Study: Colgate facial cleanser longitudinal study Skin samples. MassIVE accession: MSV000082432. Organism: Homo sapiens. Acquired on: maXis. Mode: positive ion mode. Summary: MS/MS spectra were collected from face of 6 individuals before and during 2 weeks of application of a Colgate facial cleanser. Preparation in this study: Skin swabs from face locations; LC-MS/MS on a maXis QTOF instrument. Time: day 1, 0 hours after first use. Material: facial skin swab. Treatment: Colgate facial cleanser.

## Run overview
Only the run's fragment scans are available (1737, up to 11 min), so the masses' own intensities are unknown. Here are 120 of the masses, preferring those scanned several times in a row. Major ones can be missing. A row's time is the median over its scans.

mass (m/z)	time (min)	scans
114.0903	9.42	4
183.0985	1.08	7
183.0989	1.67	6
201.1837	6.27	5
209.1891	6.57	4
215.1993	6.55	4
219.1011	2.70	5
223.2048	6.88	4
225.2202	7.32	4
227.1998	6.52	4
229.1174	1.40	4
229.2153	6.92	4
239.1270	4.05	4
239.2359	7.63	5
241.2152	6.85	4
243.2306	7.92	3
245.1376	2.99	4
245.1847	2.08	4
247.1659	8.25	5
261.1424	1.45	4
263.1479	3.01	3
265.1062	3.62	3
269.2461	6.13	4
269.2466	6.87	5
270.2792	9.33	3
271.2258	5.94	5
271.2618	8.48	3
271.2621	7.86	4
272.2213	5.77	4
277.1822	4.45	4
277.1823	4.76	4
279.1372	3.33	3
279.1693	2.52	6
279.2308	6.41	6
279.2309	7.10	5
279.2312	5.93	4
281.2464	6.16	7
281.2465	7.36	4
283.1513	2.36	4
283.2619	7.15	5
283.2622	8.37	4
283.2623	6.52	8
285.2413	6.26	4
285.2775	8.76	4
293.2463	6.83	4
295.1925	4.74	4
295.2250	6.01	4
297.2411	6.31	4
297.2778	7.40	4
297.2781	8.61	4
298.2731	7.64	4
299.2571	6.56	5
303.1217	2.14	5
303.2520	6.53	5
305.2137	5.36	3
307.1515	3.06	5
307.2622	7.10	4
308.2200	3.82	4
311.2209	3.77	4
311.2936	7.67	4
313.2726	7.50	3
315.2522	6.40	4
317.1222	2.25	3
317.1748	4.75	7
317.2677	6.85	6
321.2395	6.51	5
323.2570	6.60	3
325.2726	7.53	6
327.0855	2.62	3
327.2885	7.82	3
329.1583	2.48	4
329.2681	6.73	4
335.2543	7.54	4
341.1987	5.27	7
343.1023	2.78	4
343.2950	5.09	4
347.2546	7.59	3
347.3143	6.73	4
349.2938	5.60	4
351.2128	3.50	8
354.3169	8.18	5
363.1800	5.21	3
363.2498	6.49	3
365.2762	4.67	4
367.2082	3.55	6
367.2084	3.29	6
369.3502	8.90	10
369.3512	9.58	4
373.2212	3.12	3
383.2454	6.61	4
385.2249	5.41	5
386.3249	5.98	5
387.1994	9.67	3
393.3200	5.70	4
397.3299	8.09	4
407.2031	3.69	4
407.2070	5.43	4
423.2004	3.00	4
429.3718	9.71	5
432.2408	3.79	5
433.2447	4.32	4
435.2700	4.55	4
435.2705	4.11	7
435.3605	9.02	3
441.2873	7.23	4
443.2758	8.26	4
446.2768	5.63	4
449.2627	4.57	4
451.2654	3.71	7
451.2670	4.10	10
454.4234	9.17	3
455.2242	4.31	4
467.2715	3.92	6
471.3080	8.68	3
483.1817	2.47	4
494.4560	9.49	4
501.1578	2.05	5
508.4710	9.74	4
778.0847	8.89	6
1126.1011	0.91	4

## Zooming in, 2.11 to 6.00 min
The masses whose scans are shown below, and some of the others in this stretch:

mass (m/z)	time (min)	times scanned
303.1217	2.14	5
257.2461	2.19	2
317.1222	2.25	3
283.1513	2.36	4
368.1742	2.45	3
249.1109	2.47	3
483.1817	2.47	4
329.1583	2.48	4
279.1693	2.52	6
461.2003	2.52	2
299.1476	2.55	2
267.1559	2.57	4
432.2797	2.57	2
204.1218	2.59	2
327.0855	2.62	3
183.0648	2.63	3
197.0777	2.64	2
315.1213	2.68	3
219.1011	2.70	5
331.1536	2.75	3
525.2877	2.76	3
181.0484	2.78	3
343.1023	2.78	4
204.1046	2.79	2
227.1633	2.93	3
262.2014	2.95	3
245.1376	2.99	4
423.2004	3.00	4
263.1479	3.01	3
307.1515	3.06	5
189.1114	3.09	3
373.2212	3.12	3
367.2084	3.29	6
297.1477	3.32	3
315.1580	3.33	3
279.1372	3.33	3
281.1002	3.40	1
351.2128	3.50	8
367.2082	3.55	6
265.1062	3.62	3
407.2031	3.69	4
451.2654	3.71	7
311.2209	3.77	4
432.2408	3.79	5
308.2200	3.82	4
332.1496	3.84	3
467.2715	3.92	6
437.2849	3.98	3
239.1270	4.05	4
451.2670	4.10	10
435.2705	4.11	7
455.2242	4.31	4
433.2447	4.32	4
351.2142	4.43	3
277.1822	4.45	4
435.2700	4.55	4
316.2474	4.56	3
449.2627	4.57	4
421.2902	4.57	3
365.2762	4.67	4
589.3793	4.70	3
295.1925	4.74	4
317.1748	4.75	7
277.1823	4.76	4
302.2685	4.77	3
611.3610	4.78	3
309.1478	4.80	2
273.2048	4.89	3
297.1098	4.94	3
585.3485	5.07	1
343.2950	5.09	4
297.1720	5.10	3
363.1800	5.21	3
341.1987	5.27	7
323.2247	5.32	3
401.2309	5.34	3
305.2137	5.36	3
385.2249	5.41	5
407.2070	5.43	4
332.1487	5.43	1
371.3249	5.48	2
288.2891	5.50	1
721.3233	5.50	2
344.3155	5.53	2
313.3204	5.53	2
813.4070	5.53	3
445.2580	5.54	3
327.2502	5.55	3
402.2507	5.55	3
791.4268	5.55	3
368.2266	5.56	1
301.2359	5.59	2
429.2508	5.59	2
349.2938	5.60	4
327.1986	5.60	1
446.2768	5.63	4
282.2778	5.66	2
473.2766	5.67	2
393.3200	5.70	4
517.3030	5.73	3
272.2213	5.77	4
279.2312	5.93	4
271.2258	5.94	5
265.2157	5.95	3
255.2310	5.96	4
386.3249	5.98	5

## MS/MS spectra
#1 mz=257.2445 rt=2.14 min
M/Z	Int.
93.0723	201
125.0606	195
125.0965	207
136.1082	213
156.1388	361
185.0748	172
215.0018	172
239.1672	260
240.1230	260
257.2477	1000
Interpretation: Not annotated.

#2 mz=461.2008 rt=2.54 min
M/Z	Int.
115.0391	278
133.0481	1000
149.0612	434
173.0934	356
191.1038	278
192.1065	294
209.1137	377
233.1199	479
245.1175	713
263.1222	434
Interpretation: Ion formula C21H33O11+; adduct and structure open. A better scan would help confirm this. Some main peaks are unassigned, so the spectrum may be mixed.

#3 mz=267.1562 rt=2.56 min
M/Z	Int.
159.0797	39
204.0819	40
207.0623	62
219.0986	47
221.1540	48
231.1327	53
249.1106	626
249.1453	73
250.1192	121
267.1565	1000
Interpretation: Ion formula C13H24NaO4+; adduct and structure open.

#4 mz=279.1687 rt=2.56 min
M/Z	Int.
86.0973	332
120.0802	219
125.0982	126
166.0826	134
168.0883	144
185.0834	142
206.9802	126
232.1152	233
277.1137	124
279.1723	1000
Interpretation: Ion formula C15H23N2O3+; adduct and structure open. A better scan would help confirm this.

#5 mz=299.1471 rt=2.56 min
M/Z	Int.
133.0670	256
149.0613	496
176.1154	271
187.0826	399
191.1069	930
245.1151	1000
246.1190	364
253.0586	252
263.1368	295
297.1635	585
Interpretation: Best ion formula, uncertain: C15H23O6+. A better scan would help confirm this. Some main peaks are unassigned, so the spectrum may be mixed.

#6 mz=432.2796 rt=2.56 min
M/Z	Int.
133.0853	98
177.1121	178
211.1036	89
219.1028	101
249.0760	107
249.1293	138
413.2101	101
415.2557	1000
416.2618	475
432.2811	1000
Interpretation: Best ion formula, uncertain: C18H42NO10+. Another ion of the same compound would help confirm this.
Peak assignments: 133.0853 C6H13O3+ | 177.1121 C8H17O4+ | 219.1028 C13H15O3+ | 415.2557 C18H39O10+ (loss of NH3) | 432.2811 C18H42NO10+ (precursor)

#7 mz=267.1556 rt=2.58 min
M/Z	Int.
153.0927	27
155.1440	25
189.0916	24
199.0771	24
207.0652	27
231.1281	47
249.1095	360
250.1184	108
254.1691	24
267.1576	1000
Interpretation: Ion formula C13H24NaO4+; adduct and structure open. A better scan would help confirm this.

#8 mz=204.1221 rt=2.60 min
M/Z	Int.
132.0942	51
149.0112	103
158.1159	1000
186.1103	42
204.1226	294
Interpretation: Ion formula C9H18NO4+; adduct and structure open. A better scan would help confirm this.

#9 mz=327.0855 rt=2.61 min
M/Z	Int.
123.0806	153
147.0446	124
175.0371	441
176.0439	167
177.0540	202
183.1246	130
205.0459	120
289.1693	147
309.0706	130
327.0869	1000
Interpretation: Best ion formula, uncertain: C18H15O6+.

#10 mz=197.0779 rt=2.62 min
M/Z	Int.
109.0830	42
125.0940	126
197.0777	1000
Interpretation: Best ion formula, uncertain: C8H14NaO4+. A better scan would help confirm this.
Peak assignments: 125.0940 C6H14NaO+ (loss of C2O3) | 197.0777 C8H14NaO4+ (precursor)
Ranked candidates for C8H14O4 [M+Na]+: 1,4-dimethoxybut-2-en-1-yl acetate, COCC=CC(OC)OC(C)=O, p=0.11 | not listed, p=0.89

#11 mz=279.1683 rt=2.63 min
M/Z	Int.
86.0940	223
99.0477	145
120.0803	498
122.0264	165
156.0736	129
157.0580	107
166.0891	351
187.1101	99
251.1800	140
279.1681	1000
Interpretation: Ion formula C15H23N2O3+; adduct and structure open. A better scan would help confirm this.

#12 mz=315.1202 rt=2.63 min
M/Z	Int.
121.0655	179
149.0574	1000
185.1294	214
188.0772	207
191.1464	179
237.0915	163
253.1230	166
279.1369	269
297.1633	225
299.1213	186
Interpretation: Best ion formula, uncertain: C18H19O5+. A better scan would help confirm this. Some main peaks are unassigned, so the spectrum may be mixed.

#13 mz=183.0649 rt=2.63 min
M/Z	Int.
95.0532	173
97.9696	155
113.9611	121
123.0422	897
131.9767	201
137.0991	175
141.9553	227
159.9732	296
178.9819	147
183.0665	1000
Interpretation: Ion formula C9H11O4+; adduct and structure open. A better scan would help confirm this. Some main peaks are unassigned, so the spectrum may be mixed.

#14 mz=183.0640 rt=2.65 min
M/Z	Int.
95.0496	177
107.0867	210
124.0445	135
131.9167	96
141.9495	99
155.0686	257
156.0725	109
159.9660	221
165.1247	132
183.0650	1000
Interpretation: Ion formula C9H11O4+; adduct and structure open. A better scan would help confirm this.

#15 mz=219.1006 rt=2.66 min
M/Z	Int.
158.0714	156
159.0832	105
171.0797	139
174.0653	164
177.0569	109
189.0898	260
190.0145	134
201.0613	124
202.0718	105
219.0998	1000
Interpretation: Best ion formula, uncertain: C13H15O3+.

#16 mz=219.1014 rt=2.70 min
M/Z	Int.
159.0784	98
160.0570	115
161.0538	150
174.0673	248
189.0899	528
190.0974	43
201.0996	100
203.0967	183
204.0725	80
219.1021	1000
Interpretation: Best ion formula, uncertain: C13H15O3+.
Peak assignments: 189.0899 C12H13O2+ (loss of CH2O) | 219.1021 C13H15O3+ (precursor)
Ranked candidates for C13H14O3 [M+H]+: 5,6-dimethoxy-2-isopropenylbenzofuran, C=C(C)c1cc2cc(OC)c(OC)cc2o1, p=0.14 | 10-methoxy-8,9-dihydro-7H-cyclohepta[f][1,3]benzodioxole, COc1c2c(cc3c1OCO3)C=CCCC2, p=0.06 | 4,5-dimethoxytricyclo[6.2.1.02,7]undeca-2,4,6-trien-11-one, COc1cc2c(cc1OC)C1CCC2C1=O, p=0.04 | not listed, p=0.76

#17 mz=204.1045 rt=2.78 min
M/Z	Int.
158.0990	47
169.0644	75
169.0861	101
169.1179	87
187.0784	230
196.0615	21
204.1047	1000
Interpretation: Best ion formula, uncertain: C9H18NO2S+.
Peak assignments: 158.0990 C8H16NS+ (loss of CH2O2) | 187.0784 C9H15O2S+ (loss of NH3) | 204.1047 C9H18NO2S+ (precursor)

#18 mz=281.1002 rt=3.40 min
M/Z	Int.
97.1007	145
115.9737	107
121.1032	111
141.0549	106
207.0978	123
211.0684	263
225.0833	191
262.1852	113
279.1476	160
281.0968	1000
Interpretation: Low-mass fragments fit 97.1007 C7H13+.

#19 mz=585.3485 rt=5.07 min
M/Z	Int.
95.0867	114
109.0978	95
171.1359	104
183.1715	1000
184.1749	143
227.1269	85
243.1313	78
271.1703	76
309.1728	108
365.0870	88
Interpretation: Low-mass fragments fit 95.0867 C7H11+.

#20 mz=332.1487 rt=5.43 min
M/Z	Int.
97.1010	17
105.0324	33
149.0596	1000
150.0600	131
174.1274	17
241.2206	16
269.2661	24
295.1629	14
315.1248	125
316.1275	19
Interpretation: [M+NH4]+ of C18H18O5; best candidate, uncertain: Diethylene glycol dibenzoate, O=C(OCCOCCOC(=O)c1ccccc1)c1ccccc1.
Peak assignments: 149.0596 C9H9O2+ (loss of C9H13NO3) | 315.1248 C18H19O5+ (loss of NH3)
Ranked candidates for C18H18O5 [M+NH4]+: Diethylene glycol dibenzoate, O=C(OCCOCCOC(=O)c1ccccc1)c1ccccc1, p=0.63 | not listed, p=0.37

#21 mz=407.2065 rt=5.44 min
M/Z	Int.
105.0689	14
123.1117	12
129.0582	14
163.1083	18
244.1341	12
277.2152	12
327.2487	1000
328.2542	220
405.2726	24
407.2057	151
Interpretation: Ion C17H36NaO7S+, likely [M+Na]+ of C17H36O7S; structure open. Likely class: Organic sulfuric acids and derivatives.
Peak assignments: 327.2487 C17H36NaO4+ (loss of SO3) | 407.2057 C17H36NaO7S+ (precursor)
Ranked candidates for C17H36O7S [M+Na]+: 2-[2-(2-undecoxyethoxy)ethoxy]ethyl hydrogen sulfate, CCCCCCCCCCCOCCOCCOCCOS(=O)(=O)O, p=0.46 | not listed, p=0.54

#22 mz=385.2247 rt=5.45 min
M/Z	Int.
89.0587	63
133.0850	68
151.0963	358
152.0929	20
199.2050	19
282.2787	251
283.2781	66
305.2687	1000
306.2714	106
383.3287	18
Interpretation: Appears at about the same time as scan 21, and together they fit one molecule, C17H36O7S, as [M+Na]+ there and [M+H]+ here. [M+H]+ of C17H36O7S; a weak lead is 2-[2-(2-undecoxyethoxy)ethoxy]ethyl hydrogen sulfate, CCCCCCCCCCCOCCOCCOCCOS(=O)(=O)O or something close to it. Likely class: Organic sulfuric acids and derivatives.
Peak assignments: 89.0587 C4H9O2+ | 133.0850 C6H13O3+ | 151.0963 C6H15O4+ | 305.2687 C17H37O4+ (loss of SO3)

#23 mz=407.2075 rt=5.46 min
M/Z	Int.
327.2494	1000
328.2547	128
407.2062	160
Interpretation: Elutes with scan 22, and the two masses fit one molecule, C17H36O7S, as [M+H]+ there and [M+Na]+ here. That would make the ion C17H36NaO7S+.
Peak assignments: 327.2494 C17H36NaO4+ (loss of SO3) | 407.2062 C17H36NaO7S+ (precursor)
Ranked candidates for C17H36O7S [M+Na]+: 2-[2-(2-undecoxyethoxy)ethoxy]ethyl hydrogen sulfate, CCCCCCCCCCCOCCOCCOCCOS(=O)(=O)O, p=0.46 | not listed, p=0.54

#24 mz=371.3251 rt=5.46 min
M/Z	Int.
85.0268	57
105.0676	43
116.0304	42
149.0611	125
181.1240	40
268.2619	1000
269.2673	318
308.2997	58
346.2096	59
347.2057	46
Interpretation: Best ion formula, uncertain: C21H43N2O3+. A better scan would help confirm this.
Peak assignments: 268.2619 C17H34NO+ (loss of C4H9NO2)

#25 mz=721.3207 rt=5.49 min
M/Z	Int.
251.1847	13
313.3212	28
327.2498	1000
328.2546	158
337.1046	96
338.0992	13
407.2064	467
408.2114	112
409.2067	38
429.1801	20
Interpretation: No annotation.

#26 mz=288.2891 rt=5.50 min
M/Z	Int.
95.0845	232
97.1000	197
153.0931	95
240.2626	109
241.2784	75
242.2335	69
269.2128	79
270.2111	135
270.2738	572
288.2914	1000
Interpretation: Best ion formula, uncertain: C17H38NO2+.

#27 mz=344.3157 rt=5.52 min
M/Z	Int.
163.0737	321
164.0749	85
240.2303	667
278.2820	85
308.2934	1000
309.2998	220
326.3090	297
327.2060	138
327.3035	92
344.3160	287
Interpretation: Ion C20H42NO3+, likely [M+H]+ of C20H41NO3; structure open.
Peak assignments: 240.2303 C15H30NO+ (loss of C5H12O2) | 278.2820 C19H36N+ | 308.2934 C20H38NO+ (loss of 2 H2O) | 344.3160 C20H42NO3+ (precursor)
Ranked candidates for C20H41NO3 [M+H]+: 12-hydroxy-N-(2-hydroxyethyl)octadecanamide, CCCCCCC(O)CCCCCCCCCCC(=O)NCCO, p=0.06 | CCCCCCCCCCCCCCCCNC(C(=O)O)C(C)O, p=0.04 | not listed, p=0.90

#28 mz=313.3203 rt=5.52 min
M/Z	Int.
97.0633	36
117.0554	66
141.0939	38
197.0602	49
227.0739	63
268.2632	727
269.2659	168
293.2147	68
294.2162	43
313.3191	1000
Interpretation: Ion C19H41N2O+, likely [M+H]+ of C19H40N2O; structure open.
Peak assignments: 268.2632 C17H34NO+ (loss of C2H7N) | 313.3191 C19H41N2O+ (precursor)

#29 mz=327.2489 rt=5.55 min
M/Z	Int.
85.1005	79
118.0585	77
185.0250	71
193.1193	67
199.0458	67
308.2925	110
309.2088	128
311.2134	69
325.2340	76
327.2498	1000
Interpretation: Best ion formula, uncertain: C17H36NaO4+. Another ion of the same compound would help confirm this.

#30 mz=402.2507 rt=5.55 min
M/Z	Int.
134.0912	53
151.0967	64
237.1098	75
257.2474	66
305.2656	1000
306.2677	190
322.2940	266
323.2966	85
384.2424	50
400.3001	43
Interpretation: Ion C17H40NO7S+, likely [M+NH4]+ of C17H36O7S; structure open.
Peak assignments: 151.0967 C6H15O4+ | 257.2474 C16H33O2+ | 305.2656 C17H37O4+ (loss of H3NO3S) | 384.2424 C17H38NO6S+ (loss of H2O)
Ranked candidates for C17H36O7S [M+NH4]+: 2-[2-(2-undecoxyethoxy)ethoxy]ethyl hydrogen sulfate, CCCCCCCCCCCOCCOCCOCCOS(=O)(=O)O, p=0.47 | not listed, p=0.53

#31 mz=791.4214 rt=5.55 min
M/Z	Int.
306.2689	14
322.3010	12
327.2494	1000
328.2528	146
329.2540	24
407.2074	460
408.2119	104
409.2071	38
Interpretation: Appears at about the same time as scan 30, and together they fit one molecule, C17H36O7S, as [M+NH4]+ there and [2M+Na]+ here. The ion is then C34H72NaO14S2+.
Peak assignments: 327.2494 C17H36NaO4+

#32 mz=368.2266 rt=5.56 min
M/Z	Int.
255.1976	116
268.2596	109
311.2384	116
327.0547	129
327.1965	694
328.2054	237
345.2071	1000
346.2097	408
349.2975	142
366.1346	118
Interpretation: No confident match or formula.

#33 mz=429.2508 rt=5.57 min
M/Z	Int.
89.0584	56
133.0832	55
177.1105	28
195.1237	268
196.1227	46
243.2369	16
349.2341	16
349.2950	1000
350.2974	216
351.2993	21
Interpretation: [M+H]+ of C19H40O8S; a weak lead is CCCCCCCCCCCOCCOCCOCCOCCOS(=O)(=O)O or something close to it. Likely class: Organic sulfuric acids and derivatives.
Peak assignments: 89.0584 C4H9O2+ | 195.1237 C8H19O5+ | 349.2950 C19H41O5+ (loss of SO3)

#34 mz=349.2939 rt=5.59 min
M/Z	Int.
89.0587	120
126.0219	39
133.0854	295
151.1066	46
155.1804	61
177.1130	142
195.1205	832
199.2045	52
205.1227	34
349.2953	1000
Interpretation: Ion formula C19H41O5+; adduct and structure open. A better scan would help confirm this.

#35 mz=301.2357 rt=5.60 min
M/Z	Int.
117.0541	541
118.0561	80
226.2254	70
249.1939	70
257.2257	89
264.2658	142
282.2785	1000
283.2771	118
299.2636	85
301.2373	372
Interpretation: Low-mass fragments fit 117.0541 C5H9O3+.

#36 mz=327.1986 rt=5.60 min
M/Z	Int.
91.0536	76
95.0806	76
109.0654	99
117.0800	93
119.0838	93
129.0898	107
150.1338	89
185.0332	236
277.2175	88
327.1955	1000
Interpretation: Best ion formula, uncertain: C18H31O3S+. A better scan would help confirm this.

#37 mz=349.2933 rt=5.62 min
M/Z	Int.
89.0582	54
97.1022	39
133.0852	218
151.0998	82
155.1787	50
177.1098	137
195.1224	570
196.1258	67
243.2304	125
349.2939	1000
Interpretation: Ion C19H41O5+, likely [M+H]+ of C19H40O5; structure open.
Peak assignments: 97.1022 C7H13+ | 155.1787 C11H23+ (loss of C8H18O5) | 195.1224 C8H19O5+ (loss of C11H22) | 243.2304 C15H31O2+ (loss of C4H10O3) | 349.2939 C19H41O5+ (precursor)
Ranked candidates for C19H40O5 [M+H]+: 2-[2-[2-(2-undecoxyethoxy)ethoxy]ethoxy]ethanol, CCCCCCCCCCCOCCOCCOCCOCCO, p=0.37 | 2-[2-[2-[2-(2-methyldecoxy)ethoxy]ethoxy]ethoxy]ethanol, CCCCCCCCC(C)COCCOCCOCCOCCO, p=0.07 | 2-[2-[2-[2-(3-methyldecoxy)ethoxy]ethoxy]ethoxy]ethanol, CCCCCCCC(C)CCOCCOCCOCCOCCO, p=0.06 | 2-[2-[2-(2-undecan-5-yloxyethoxy)ethoxy]ethoxy]ethanol, CCCCCCC(CCCC)OCCOCCOCCOCCO, p=0.04 | 2-[2-[2-[2-(4-methyldecoxy)ethoxy]ethoxy]ethoxy]ethanol, CCCCCCC(C)CCCOCCOCCOCCOCCO, p=0.03 | not listed, p=0.43

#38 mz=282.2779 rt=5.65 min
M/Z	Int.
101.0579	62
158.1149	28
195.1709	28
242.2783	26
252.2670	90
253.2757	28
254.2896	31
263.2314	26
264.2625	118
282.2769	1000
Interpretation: Best ion formula, uncertain: C18H36NO+.

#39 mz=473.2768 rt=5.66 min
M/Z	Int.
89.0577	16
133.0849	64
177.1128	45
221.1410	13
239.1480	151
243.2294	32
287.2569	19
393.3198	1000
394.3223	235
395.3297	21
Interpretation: Ion C21H45O9S+, likely [M+H]+ of C21H44O9S; structure open.
Peak assignments: 133.0849 C6H13O3+ | 177.1128 C8H17O4+ | 393.3198 C21H45O6+ (loss of SO3)
Ranked candidates for C21H44O9S [M+H]+: CCCCCCCCCCCOCCOCCOCCOCCOCCOS(=O)(=O)O (in silico), p=0.20 | not listed, p=0.80

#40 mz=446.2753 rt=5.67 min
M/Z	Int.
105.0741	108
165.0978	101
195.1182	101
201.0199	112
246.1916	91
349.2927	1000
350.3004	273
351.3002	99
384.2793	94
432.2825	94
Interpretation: Elutes with scan 33, and the two masses fit one molecule, C19H40O8S, as [M+H]+ there and [M+NH4]+ here. So this ion is probably C19H44NO8S+.
Peak assignments: 105.0741 C5H13S+ | 201.0199 C8H9O4S+ | 349.2927 C19H41O5+ (loss of H3NO3S)
Ranked candidates for C19H40O8S [M+NH4]+: CCCCCCCCCCCOCCOCCOCCOCCOS(=O)(=O)O, p=0.43 | not listed, p=0.57

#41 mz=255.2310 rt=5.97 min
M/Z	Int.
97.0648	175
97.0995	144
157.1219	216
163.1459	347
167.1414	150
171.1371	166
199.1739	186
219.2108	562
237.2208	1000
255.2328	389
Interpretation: Ion formula C16H31O2+; adduct and structure open.
Peak assignments: 97.0648 C6H9O+ (loss of C10H22O) | 157.1219 C9H17O2+ (loss of C7H14) | 167.1414 C11H19O+ (loss of C5H12O) | 171.1371 C10H19O2+ (loss of C6H12) | 219.2108 C16H27+ (loss of 2 H2O) | 237.2208 C16H29O+ (loss of H2O) | 255.2328 C16H31O2+ (precursor)

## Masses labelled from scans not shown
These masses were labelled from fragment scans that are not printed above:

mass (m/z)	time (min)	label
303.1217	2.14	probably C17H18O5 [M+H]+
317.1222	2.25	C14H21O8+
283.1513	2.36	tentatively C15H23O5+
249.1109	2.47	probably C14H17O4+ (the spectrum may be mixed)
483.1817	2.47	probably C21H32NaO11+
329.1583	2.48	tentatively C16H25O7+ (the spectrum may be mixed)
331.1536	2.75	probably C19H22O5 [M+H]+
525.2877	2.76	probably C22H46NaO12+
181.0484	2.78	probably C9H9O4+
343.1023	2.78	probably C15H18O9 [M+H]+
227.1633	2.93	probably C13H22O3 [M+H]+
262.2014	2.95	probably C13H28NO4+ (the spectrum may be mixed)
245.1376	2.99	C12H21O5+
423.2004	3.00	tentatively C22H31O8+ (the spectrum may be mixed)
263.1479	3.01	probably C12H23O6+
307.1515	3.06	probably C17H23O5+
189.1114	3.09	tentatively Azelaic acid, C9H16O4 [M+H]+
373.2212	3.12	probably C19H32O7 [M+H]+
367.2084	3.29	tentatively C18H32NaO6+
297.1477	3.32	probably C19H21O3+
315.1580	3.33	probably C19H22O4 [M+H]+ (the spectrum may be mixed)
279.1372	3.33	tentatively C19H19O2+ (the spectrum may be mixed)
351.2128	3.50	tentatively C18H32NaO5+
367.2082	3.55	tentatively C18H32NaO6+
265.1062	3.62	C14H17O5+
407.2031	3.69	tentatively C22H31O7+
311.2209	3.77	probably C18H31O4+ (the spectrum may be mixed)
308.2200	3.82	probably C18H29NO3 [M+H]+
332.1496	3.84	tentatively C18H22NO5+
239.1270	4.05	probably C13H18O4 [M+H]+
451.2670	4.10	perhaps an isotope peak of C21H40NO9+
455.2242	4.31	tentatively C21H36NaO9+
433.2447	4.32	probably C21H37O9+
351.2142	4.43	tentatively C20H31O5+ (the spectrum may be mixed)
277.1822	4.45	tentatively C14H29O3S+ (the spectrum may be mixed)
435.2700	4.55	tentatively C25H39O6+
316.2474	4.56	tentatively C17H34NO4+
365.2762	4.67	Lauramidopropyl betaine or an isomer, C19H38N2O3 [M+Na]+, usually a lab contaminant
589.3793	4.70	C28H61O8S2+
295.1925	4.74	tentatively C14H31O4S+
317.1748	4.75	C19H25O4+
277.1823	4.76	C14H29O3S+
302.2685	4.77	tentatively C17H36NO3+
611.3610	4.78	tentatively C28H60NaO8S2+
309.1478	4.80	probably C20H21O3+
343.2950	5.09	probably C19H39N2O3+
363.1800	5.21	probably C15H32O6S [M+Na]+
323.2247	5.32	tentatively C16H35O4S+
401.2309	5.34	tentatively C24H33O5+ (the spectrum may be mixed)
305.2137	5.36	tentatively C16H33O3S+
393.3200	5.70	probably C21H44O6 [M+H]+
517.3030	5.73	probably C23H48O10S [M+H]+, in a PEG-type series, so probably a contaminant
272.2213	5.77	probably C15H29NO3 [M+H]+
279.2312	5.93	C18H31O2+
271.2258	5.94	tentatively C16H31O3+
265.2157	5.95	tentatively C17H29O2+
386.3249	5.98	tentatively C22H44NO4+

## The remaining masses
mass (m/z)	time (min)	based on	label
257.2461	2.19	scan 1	no label
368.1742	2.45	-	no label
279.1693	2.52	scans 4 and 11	probably C15H23N2O3+
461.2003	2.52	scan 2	probably C21H33O11+ (the spectrum may be mixed)
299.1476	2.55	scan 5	tentatively C15H23O6+ (the spectrum may be mixed)
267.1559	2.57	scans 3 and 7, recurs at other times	probably C13H24NaO4+ (perhaps background, or a peak's tail)
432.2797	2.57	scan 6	tentatively C18H42NO10+
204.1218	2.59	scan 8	probably C9H18NO4+
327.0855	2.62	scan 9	tentatively C18H15O6+
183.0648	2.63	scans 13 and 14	probably C9H11O4+ (the spectrum may be mixed)
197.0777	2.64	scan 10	tentatively C8H14NaO4+
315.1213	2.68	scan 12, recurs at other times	tentatively C18H19O5+ (the spectrum may be mixed) (perhaps background, or a peak's tail)
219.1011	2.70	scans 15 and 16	tentatively C13H15O3+
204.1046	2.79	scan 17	tentatively C9H18NO2S+
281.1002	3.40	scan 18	no label
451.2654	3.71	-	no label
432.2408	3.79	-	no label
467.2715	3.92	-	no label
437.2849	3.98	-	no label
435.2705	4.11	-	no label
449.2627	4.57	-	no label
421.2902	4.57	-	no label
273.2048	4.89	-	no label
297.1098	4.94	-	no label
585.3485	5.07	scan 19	no label
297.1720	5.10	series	likely an ethoxylated polymer, one of a series 44.026 Da apart in neutral mass
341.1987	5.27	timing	probably [M+H]+ of the molecule that gives 363.1800 (C15H32O6S)
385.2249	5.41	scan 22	tentatively 2-[2-(2-undecoxyethoxy)ethoxy]ethyl hydrogen sulfate or an isomer, C17H36O7S [M+H]+, usually a lab contaminant
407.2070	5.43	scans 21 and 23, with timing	probably [M+Na]+ of the molecule that gives 385.2249 (C17H36O7S), usually a lab contaminant
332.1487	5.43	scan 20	tentatively Diethylene glycol dibenzoate, C18H18O5 [M+NH4]+, usually a lab contaminant
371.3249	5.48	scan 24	tentatively C21H43N2O3+
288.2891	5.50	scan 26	tentatively C17H38NO2+
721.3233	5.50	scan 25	no label
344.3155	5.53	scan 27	probably C20H41NO3 [M+H]+
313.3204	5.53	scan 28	probably C19H40N2O [M+H]+
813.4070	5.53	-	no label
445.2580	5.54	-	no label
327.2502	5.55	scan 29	tentatively C17H36NaO4+
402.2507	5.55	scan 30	probably C17H36O7S [M+NH4]+
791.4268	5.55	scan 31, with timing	probably [2M+Na]+ of the molecule that gives 402.2507 (C17H36O7S)
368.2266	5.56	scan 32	no label
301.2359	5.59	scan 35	no label
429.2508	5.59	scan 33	tentatively CCCCCCCCCCCOCCOCCOCCOCCOS(=O)(=O)O or an isomer, C19H40O8S [M+H]+, usually a lab contaminant
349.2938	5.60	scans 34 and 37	probably C19H40O5 [M+H]+
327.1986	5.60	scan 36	tentatively C18H31O3S+
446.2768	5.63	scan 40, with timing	probably [M+NH4]+ of the molecule that gives 429.2508 (tentatively CCCCCCCCCCCOCCOCCOCCOCCOS(=O)(=O)O or an isomer), usually a lab contaminant
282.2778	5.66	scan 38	tentatively C18H36NO+
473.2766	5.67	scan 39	probably C21H44O9S [M+H]+, in a PEG-type series, so probably a contaminant
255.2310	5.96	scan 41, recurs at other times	C16H31O2+ (perhaps background, or a peak's tail)

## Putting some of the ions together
- At 5.21 min, 2 masses probably come from one molecule, C15H32O6S: 363.1800 [M+Na]+ and 341.1987 [M+H]+.
- At 5.41 min, 2 masses probably come from one molecule, tentatively 2-[2-(2-undecoxyethoxy)ethoxy]ethyl hydrogen sulfate or an isomer (C17H36O7S), usually a lab contaminant: 385.2249 [M+H]+ and 407.2070 [M+Na]+.
- At 5.55 min, 2 masses probably come from one molecule, C17H36O7S: 402.2507 [M+NH4]+ and 791.4268 [2M+Na]+.
- At 5.59 min, 2 masses probably come from one molecule, tentatively CCCCCCCCCCCOCCOCCOCCOCCOS(=O)(=O)O or an isomer (C19H40O8S), usually a lab contaminant: 429.2508 [M+H]+ and 446.2768 [M+NH4]+.